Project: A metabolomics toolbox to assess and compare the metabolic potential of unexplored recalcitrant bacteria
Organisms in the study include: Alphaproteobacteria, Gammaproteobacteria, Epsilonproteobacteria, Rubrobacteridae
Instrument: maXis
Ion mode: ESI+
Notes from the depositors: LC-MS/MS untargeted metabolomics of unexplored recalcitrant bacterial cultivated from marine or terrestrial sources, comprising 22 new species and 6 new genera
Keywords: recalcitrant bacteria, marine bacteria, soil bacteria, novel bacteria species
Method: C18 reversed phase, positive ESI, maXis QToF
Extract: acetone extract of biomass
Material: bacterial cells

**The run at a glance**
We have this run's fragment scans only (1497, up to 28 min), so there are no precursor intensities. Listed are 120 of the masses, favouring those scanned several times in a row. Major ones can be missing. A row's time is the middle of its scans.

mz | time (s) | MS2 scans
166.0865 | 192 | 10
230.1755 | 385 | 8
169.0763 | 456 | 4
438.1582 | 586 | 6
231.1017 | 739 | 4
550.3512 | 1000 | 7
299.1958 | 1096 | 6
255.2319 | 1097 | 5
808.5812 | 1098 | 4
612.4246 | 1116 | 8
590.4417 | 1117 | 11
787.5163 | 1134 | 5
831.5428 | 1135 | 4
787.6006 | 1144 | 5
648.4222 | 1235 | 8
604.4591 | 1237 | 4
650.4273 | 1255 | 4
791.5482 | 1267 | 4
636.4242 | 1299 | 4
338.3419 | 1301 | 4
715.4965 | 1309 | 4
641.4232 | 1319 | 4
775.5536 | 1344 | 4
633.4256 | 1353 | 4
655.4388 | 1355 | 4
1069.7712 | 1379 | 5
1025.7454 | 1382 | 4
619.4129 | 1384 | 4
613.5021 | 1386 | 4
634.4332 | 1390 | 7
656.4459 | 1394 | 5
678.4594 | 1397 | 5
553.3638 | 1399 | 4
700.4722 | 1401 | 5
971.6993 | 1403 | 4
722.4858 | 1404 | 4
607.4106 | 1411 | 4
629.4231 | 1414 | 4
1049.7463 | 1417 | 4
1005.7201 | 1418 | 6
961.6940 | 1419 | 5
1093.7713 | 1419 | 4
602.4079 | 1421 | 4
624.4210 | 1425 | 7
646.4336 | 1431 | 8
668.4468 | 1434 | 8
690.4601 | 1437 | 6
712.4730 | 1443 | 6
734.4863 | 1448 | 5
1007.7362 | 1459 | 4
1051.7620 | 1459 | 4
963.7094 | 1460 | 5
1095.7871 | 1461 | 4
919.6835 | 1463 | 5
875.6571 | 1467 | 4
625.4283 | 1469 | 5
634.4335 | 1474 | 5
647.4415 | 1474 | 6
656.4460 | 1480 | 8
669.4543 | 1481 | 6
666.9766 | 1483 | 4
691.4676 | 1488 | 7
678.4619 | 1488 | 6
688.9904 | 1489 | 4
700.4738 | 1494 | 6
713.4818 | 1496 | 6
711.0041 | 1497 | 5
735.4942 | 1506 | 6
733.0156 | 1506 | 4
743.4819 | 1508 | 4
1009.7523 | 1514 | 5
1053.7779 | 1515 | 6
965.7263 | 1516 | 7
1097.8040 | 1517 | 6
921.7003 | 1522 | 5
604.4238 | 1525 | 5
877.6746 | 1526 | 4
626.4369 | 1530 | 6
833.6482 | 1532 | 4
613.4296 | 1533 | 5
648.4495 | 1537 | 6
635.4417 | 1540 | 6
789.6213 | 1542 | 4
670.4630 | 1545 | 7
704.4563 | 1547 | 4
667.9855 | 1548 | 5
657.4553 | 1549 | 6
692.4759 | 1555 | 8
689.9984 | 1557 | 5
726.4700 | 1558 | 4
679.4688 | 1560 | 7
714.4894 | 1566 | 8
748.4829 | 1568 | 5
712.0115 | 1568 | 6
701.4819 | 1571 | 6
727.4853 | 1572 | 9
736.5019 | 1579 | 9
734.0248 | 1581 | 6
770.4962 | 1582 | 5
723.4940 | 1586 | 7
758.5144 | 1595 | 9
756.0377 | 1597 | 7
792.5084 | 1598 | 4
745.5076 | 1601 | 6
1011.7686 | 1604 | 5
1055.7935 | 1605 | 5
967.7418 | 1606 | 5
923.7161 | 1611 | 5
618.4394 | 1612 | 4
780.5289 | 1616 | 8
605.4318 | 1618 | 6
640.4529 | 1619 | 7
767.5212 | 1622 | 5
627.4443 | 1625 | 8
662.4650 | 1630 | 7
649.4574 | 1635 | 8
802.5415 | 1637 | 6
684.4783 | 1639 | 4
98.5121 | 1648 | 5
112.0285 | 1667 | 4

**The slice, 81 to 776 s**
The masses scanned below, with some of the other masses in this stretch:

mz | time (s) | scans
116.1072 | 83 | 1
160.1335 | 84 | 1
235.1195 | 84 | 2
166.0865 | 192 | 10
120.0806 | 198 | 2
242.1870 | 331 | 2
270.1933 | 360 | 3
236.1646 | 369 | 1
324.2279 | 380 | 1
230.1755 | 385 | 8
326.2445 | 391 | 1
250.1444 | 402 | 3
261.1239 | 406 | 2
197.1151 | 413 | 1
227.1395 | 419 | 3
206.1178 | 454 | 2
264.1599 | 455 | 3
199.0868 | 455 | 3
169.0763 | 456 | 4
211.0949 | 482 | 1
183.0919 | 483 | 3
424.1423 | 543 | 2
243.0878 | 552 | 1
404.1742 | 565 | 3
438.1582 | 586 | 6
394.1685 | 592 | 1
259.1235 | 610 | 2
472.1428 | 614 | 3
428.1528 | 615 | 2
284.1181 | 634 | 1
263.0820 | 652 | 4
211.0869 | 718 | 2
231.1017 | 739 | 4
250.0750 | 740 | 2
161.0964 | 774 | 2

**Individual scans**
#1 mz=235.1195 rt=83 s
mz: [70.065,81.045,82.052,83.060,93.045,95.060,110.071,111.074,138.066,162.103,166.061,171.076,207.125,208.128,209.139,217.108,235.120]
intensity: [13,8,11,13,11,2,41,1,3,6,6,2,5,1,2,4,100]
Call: Level 2: Cyclo(his-pro) | C11H14N4O2 | [M+H]+ | O=C1NC(Cc2cnc[nH]2)C(=O)N2CCCC12.
Fragment ions: 70.065 C4H8N+; 81.045 C4H5N2+; 83.060 C4H7N2+; 93.045 C5H5N2+; 95.060 C5H7N2+; 110.071 C5H8N3+; 138.066 C6H8N3O+ (loss of C5H7NO); 162.103 C9H12N3+ (loss of C2H3NO2); 166.061 C7H8N3O2+ (loss of C4H7N); 207.125 C10H15N4O+ (loss of CO); 217.108 C11H13N4O+ (loss of H2O); 235.120 C11H15N4O2+ precursor

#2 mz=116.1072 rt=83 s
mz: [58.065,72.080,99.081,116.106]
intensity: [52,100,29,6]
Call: Ion formula C6H14NO+; adduct and structure open.
Fragment ions: 58.065 C3H8N+ (loss of C3H6O); 72.080 C4H10N+ (loss of C2H4O); 99.081 C6H11O+ (loss of NH3); 116.106 C6H14NO+ precursor

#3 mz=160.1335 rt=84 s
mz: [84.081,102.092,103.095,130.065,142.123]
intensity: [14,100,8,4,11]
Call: Ion formula C8H18NO2+; adduct and structure open.
Fragment ions: 84.081 C5H10N+ (loss of C3H8O2); 102.092 C5H12NO+ (loss of C3H6O); 142.123 C8H16NO+ (loss of H2O)

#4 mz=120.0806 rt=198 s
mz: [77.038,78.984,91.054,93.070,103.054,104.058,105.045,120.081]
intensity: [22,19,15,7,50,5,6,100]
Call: Ion formula C8H10N+; adduct and structure open. Possibly formed in the source.
Fragment ions: 77.038 C6H5+ (loss of C2H5N); 91.054 C7H7+ (loss of CH3N); 93.070 C7H9+ (loss of HCN); 103.054 C8H7+ (loss of NH3); 120.081 C8H10N+ precursor

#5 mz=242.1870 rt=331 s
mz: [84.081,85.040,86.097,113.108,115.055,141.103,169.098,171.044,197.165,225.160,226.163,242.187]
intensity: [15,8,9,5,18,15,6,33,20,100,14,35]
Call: Likely formula C12H23N3O2 ([M+H]+, ion C12H24N3O2+).
Fragment ions: 84.081 C5H10N+; 85.040 C3H5N2O+; 86.097 C5H12N+; 113.108 C6H13N2+; 115.055 C9H7+; 141.103 C7H13N2O+; 169.098 C8H13N2O2+ (loss of C4H11N); 197.165 C11H21N2O+ (loss of CH3NO); 225.160 C12H21N2O2+ (loss of NH3); 242.187 C12H24N3O2+ precursor
Ranked candidates for C12H23N3O2 [M+H]+: 3-(4-aminobutyl)-6-(2-methylpropyl)piperazine-2,5-dione, CC(C)CC1NC(=O)C(CCCCN)NC1=O 40%; 3-(4-aminobutyl)-6-[(2S)-butan-2-yl]piperazine-2,5-dione, CCC(C)C1NC(=O)C(CCCCN)NC1=O (in silico) 10%; none of these 50%

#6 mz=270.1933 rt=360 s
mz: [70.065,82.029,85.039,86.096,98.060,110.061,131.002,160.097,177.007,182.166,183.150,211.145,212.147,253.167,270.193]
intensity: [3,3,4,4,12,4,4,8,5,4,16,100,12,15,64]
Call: [M+H]+ of C12H23N5O2; a weak lead is cyclo(L-Leu-Arg), CC(C)CC1NC(=O)C(CCCNC(=N)N)NC1=O or something close to it.
Fragment ions: 86.096 C5H12N+; 98.060 C5H8NO+; 183.150 C10H19N2O+ (loss of C2H5N3O); 211.145 C11H19N2O2+ (loss of CH5N3); 253.167 C12H21N4O2+ (loss of NH3); 270.193 C12H24N5O2+ precursor
Ranked candidates for C12H23N5O2 [M+H]+: cyclo(L-Leu-Arg), CC(C)CC1NC(=O)C(CCCNC(=N)N)NC1=O 36%; CCC(C)C1NC(=O)C(CCCNC(=N)N)NC1=O (in silico) 8%; none of these 56%

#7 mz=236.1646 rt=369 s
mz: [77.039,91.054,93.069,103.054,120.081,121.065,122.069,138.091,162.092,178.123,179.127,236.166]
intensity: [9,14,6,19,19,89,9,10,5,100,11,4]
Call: Likely formula C14H21NO2 ([M+H]+, ion C14H22NO2+).
Fragment ions: 77.039 C6H5+; 91.054 C7H7+; 93.069 C7H9+; 103.054 C8H7+; 120.081 C8H10N+; 121.065 C8H9O+; 138.091 C8H12NO+ (loss of C6H10O); 162.092 C10H12NO+ (loss of C4H10O); 178.123 C11H16NO+ (loss of C3H6O); 236.166 C14H22NO2+ precursor

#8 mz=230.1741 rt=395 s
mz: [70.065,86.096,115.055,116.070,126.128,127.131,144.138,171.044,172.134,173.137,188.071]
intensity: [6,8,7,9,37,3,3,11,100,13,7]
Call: Likely formula C12H23NO3 ([M+H]+, ion C12H24NO3+).
Fragment ions: 70.065 C4H8N+; 86.096 C5H12N+; 115.055 C9H7+; 116.070 C5H10NO2+; 126.128 C8H16N+; 172.134 C9H18NO2+ (loss of C3H6O)
Ranked candidates for C12H23NO3 [M+H]+: 4-methyl-2-[(2-methyl-4-oxopentan-2-yl)amino]pentanoic acid, CC(=O)CC(C)(C)NC(CC(C)C)C(=O)O 8%; CCC(C)C(NC(C)(C)CC(C)=O)C(=O)O (in silico) 5%; none of these 87%

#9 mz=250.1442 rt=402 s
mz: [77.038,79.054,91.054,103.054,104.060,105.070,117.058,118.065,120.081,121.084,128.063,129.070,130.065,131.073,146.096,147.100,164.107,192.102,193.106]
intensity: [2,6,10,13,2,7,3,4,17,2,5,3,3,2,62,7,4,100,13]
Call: Ion formula C14H20NO3+; adduct and structure open.
Fragment ions: 79.054 C6H7+; 91.054 C7H7+; 103.054 C8H7+; 105.070 C8H9+; 120.081 C8H10N+; 146.096 C10H12N+; 164.107 C10H14NO+ (loss of C4H6O2); 192.102 C11H14NO2+ (loss of C3H6O)

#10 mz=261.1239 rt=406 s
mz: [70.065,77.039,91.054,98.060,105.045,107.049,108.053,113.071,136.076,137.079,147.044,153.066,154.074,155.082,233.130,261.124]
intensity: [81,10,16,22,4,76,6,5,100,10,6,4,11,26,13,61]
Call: C14H16N2O3, seen as [M+H]+. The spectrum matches cyclo(tyrosyl-prolyl), O=C1C(Cc2ccc(O)cc2)N=C(O)C2CCCN12 (MSI level 2).
Fragment ions: 70.065 C4H8N+ pyrrolinium (proline/pyrrolidine immonium); 98.060 C5H8NO+; 107.049 C7H7O+ hydroxybenzyl; 113.071 C5H9N2O+; 136.076 C8H10NO+ tyrosine immonium; 147.044 C9H7O2+; 155.082 C7H11N2O2+ from *C1N=C(O)C2CCCN2C1=O; 233.130 C13H17N2O2+ (loss of CO); 261.124 C14H17N2O3+ precursor

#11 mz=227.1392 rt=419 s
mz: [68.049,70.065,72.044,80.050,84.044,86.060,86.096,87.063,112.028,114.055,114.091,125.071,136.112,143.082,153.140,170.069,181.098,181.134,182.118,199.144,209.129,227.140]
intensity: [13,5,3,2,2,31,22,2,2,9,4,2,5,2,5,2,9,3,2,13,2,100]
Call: Putatively cyclo(L-Leu-L-4-Hyp) (C11H18N2O3, [M+H]+): CC(C)CC1NC(=O)C2CC(O)CN2C1=O No standard was run, so an isomer is possible.
Fragment ions: 68.049 C4H6N+; 70.065 C4H8N+; 72.044 C3H6NO+; 80.050 C5H6N+; 86.060 C4H8NO+; 86.096 C5H12N+; 114.055 C5H8NO2+; 114.091 C6H12NO+; 136.112 C9H14N+ (loss of C2H5NO3); 143.082 C6H11N2O2+ (loss of C5H8O); 153.140 C9H17N2+ (loss of C2H2O3); 181.134 C10H17N2O+ (loss of CH2O2); 182.118 C10H16NO2+ (loss of CH3NO); 199.144 C10H19N2O2+ (loss of CO); 227.140 C11H19N2O3+ precursor

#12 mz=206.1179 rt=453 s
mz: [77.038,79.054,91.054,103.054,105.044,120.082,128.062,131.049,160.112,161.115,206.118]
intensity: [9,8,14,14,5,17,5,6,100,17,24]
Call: Likely formula C12H15NO2 ([M+H]+, ion C12H16NO2+). Likely class: Carboxylic acids and derivatives.
Fragment ions: 77.038 C6H5+; 79.054 C6H7+; 91.054 C7H7+; 103.054 C8H7+; 120.082 C8H10N+ (loss of C4H6O2); 131.049 C9H7O+ (loss of C3H9NO); 160.112 C11H14N+ (loss of CH2O2); 206.118 C12H16NO2+ precursor
Ranked candidates for C12H15NO2 [M+H]+: 3-phenyl-2-(prop-2-enylamino)propanoic acid, C=CCNC(Cc1ccccc1)C(=O)O 7%; 3-phenyl-2-(prop-1-en-2-ylamino)propanoic acid, C=C(C)NC(Cc1ccccc1)C(=O)O 6%; none of these 87%

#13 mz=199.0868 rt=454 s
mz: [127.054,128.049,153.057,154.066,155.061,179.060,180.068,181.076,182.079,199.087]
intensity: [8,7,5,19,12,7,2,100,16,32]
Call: Likely formula C12H10N2O ([M+H]+, ion C12H11N2O+).
Fragment ions: 127.054 C10H7+ (loss of C2H4N2O); 128.049 C9H6N+ (loss of C3H5NO); 154.066 C11H8N+ (loss of CH3NO); 155.061 C10H7N2+ (loss of C2H4O); 181.076 C12H9N2+ (loss of H2O); 199.087 C12H11N2O+ precursor
Ranked candidates for C12H10N2O [M+H]+: OCc1nccc2c1[nH]c1ccccc12 19%; 9H-pyrido[3,4-b]indol-3-ylmethanol, OCc1cc2c(cn1)[nH]c1ccccc12 12%; none of these 69%

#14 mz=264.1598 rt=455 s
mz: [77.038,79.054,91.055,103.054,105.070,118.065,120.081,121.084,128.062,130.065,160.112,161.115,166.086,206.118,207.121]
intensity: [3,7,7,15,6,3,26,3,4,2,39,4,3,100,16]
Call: Likely formula C15H21NO3 ([M+H]+, ion C15H22NO3+). Likely class: Carboxylic acids and derivatives.
Fragment ions: 79.054 C6H7+; 91.055 C7H7+; 103.054 C8H7+; 105.070 C8H9+; 120.081 C8H10N+; 160.112 C11H14N+; 206.118 C12H16NO2+ (loss of C3H6O)
Ranked candidates for C15H21NO3 [M+H]+: CC(=O)CC(C)(C)NC(Cc1ccccc1)C(=O)O (in silico) 11%; none of these 89%

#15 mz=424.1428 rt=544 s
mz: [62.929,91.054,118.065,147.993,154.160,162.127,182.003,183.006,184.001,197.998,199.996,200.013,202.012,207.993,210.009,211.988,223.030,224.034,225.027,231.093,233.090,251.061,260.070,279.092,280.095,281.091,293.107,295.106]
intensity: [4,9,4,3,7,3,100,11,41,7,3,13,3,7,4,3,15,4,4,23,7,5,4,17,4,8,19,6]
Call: Small ions: 154.160 C10H20N+, 91.054 C7H7+.

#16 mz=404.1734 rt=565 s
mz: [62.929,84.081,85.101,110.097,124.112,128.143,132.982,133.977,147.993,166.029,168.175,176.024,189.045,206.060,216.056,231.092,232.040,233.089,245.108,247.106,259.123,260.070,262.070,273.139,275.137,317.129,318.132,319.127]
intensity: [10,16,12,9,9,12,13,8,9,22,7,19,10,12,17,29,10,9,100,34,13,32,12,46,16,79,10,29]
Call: Small ions: 168.175 C11H22N+, 128.143 C8H18N+, 124.112 C8H14N+, 110.097 C7H12N+, 85.101 C6H13+, 84.081 C5H10N+. Possible markers: 84.081 (lysine or pipecolate immonium).

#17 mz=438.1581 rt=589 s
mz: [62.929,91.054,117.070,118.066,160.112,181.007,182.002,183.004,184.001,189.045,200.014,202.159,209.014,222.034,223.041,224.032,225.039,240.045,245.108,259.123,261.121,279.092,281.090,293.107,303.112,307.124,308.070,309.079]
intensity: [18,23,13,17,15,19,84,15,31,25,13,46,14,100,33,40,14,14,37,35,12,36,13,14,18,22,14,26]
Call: Small ions: 160.112 C11H14N+, 118.066 C8H8N+, 117.070 C9H9+, 91.054 C7H7+. Possible markers: 91.054 (benzyl or tropylium).

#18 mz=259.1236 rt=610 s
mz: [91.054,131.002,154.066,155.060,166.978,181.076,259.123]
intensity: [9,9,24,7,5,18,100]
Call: Likely formula C18H14N2 ([M+H]+, ion C18H15N2+).
Fragment ions: 91.054 C7H7+; 154.066 C11H8N+; 155.060 C10H7N2+; 181.076 C12H9N2+ (loss of C6H6); 259.123 C18H15N2+ precursor
Ranked candidates for C18H14N2 [M+H]+: 1-benzyl-9H-pyrido[3,4-b]indole, c1ccc(Cc2nccc3c2[nH]c2ccccc23)cc1 25%; Marinoquinoline C, c1ccc(Cc2nc3ccccc3c3cc[nH]c23)cc1 8%; none of these 67%

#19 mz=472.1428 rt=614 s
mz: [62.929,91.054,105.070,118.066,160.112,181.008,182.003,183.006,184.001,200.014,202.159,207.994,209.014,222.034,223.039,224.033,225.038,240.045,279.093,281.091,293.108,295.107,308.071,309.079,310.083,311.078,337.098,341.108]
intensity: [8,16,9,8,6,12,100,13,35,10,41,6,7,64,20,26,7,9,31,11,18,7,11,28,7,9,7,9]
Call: Small ions: 160.112 C11H14N+, 118.066 C8H8N+, 105.070 C8H9+, 91.054 C7H7+. Possible markers: 91.054 (benzyl or tropylium).

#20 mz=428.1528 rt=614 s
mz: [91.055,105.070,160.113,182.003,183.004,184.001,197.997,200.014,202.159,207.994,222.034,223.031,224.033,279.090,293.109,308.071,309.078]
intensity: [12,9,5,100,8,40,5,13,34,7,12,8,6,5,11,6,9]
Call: Small ions: 160.113 C11H14N+, 105.070 C8H9+, 91.055 C7H7+.

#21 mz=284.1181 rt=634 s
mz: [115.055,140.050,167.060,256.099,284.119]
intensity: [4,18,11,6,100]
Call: Likely formula C19H13N3 ([M+H]+, ion C19H14N3+).
Fragment ions: 115.055 C9H7+; 140.050 C10H6N+; 167.060 C11H7N2+; 284.119 C19H14N3+ precursor
Ranked candidates for C19H13N3 [M+H]+: Eudistomin U, c1ccc2c(-c3nccc4c3[nH]c3ccccc34)c[nH]c2c1 41%; Marinoquinoline E, c1ccc2c(c1)nc(-c1c[nH]c3ccccc13)c1[nH]ccc12 11%; 4-(1H-indol-2-yl)-3H-pyrrolo[2,3-c]quinoline, c1ccc2[nH]c(-c3nc4ccccc4c4cc[nH]c34)cc2c1 4%; 2-(1H-indol-3-yl)-1H-perimidine, c1cc2c3c(cccc3c1)NC(c1c[nH]c3ccccc13)=N2 4%; none of these 40%

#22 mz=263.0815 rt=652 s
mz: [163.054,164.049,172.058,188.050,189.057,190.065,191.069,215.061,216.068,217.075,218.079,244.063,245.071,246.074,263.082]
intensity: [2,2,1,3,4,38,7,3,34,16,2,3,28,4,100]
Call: Likely formula C16H10N2O2 ([M+H]+, ion C16H11N2O2+).
Fragment ions: 163.054 C13H7+; 190.065 C14H8N+ (loss of C2H3NO2); 245.071 C16H9N2O+ (loss of H2O); 263.082 C16H11N2O2+ precursor
Ranked candidates for C16H10N2O2 [M+H]+: 5,8-dihydroquinolino[3,4-c]quinoline-6,7-dione, O=c1[nH]c2ccccc2c2c1c(=O)[nH]c1ccccc12 14%; 6H-indolo[2,3-b]quinoline-4-carboxylic acid, O=C(O)c1cccc2cc3c(nc12)[nH]c1ccccc13 8%; 5H-indolo[3,2-b]quinoline-11-carboxylic acid, O=C(O)c1c2nc3ccccc3c-2[nH]c2ccccc12 6%; none of these 72%

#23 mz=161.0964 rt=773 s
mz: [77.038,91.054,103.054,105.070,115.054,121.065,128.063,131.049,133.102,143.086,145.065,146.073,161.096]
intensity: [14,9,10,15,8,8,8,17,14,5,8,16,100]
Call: Ion formula C11H13O+; adduct and structure open.
Fragment ions: 77.038 C6H5+ (loss of C5H8O); 91.054 C7H7+ (loss of C4H6O); 103.054 C8H7+ (loss of C3H6O); 105.070 C8H9+ (loss of C3H4O); 115.054 C9H7+ (loss of C2H6O); 121.065 C8H9O+ (loss of C3H4); 131.049 C9H7O+ (loss of C2H6); 133.102 C10H13+ (loss of CO); 143.086 C11H11+ (loss of H2O); 145.065 C10H9O+ (loss of CH4); 161.096 C11H13O+ precursor

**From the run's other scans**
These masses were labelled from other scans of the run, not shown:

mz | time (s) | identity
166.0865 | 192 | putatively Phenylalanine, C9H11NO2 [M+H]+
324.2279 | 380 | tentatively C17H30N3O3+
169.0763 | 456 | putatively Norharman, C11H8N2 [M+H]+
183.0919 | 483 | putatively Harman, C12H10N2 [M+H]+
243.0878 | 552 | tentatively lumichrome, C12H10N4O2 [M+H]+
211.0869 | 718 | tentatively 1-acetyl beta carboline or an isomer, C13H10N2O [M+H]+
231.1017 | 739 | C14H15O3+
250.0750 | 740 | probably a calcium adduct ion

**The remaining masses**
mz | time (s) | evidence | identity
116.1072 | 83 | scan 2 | C6H14NO+
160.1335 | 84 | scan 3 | C8H18NO2+
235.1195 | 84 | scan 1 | putatively Cyclo(his-pro), C11H14N4O2 [M+H]+
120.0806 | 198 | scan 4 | C8H10N+
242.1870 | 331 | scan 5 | probably C12H23N3O2 [M+H]+
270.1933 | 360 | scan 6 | tentatively cyclo(L-Leu-Arg) or an isomer, C12H23N5O2 [M+H]+
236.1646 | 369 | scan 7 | probably C14H21NO2 [M+H]+
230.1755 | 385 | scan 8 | probably C12H23NO3 [M+H]+
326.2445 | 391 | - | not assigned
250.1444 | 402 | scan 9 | C14H20NO3+
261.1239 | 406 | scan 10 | putatively cyclo(tyrosyl-prolyl), C14H16N2O3 [M+H]+
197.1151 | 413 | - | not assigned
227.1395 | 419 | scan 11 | putatively cyclo(L-Leu-L-4-Hyp) or an isomer, C11H18N2O3 [M+H]+
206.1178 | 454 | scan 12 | probably C12H15NO2 [M+H]+
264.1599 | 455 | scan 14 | probably C15H21NO3 [M+H]+
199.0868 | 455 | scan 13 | probably C12H10N2O [M+H]+
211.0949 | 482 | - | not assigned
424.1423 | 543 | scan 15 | not assigned
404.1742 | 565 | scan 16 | not assigned
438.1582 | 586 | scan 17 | not assigned
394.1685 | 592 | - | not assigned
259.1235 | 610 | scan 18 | probably C18H14N2 [M+H]+
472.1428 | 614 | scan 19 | not assigned
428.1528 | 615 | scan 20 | not assigned
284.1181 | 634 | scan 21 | probably C19H13N3 [M+H]+
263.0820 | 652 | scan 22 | probably C16H10N2O2 [M+H]+
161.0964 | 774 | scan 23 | C11H13O+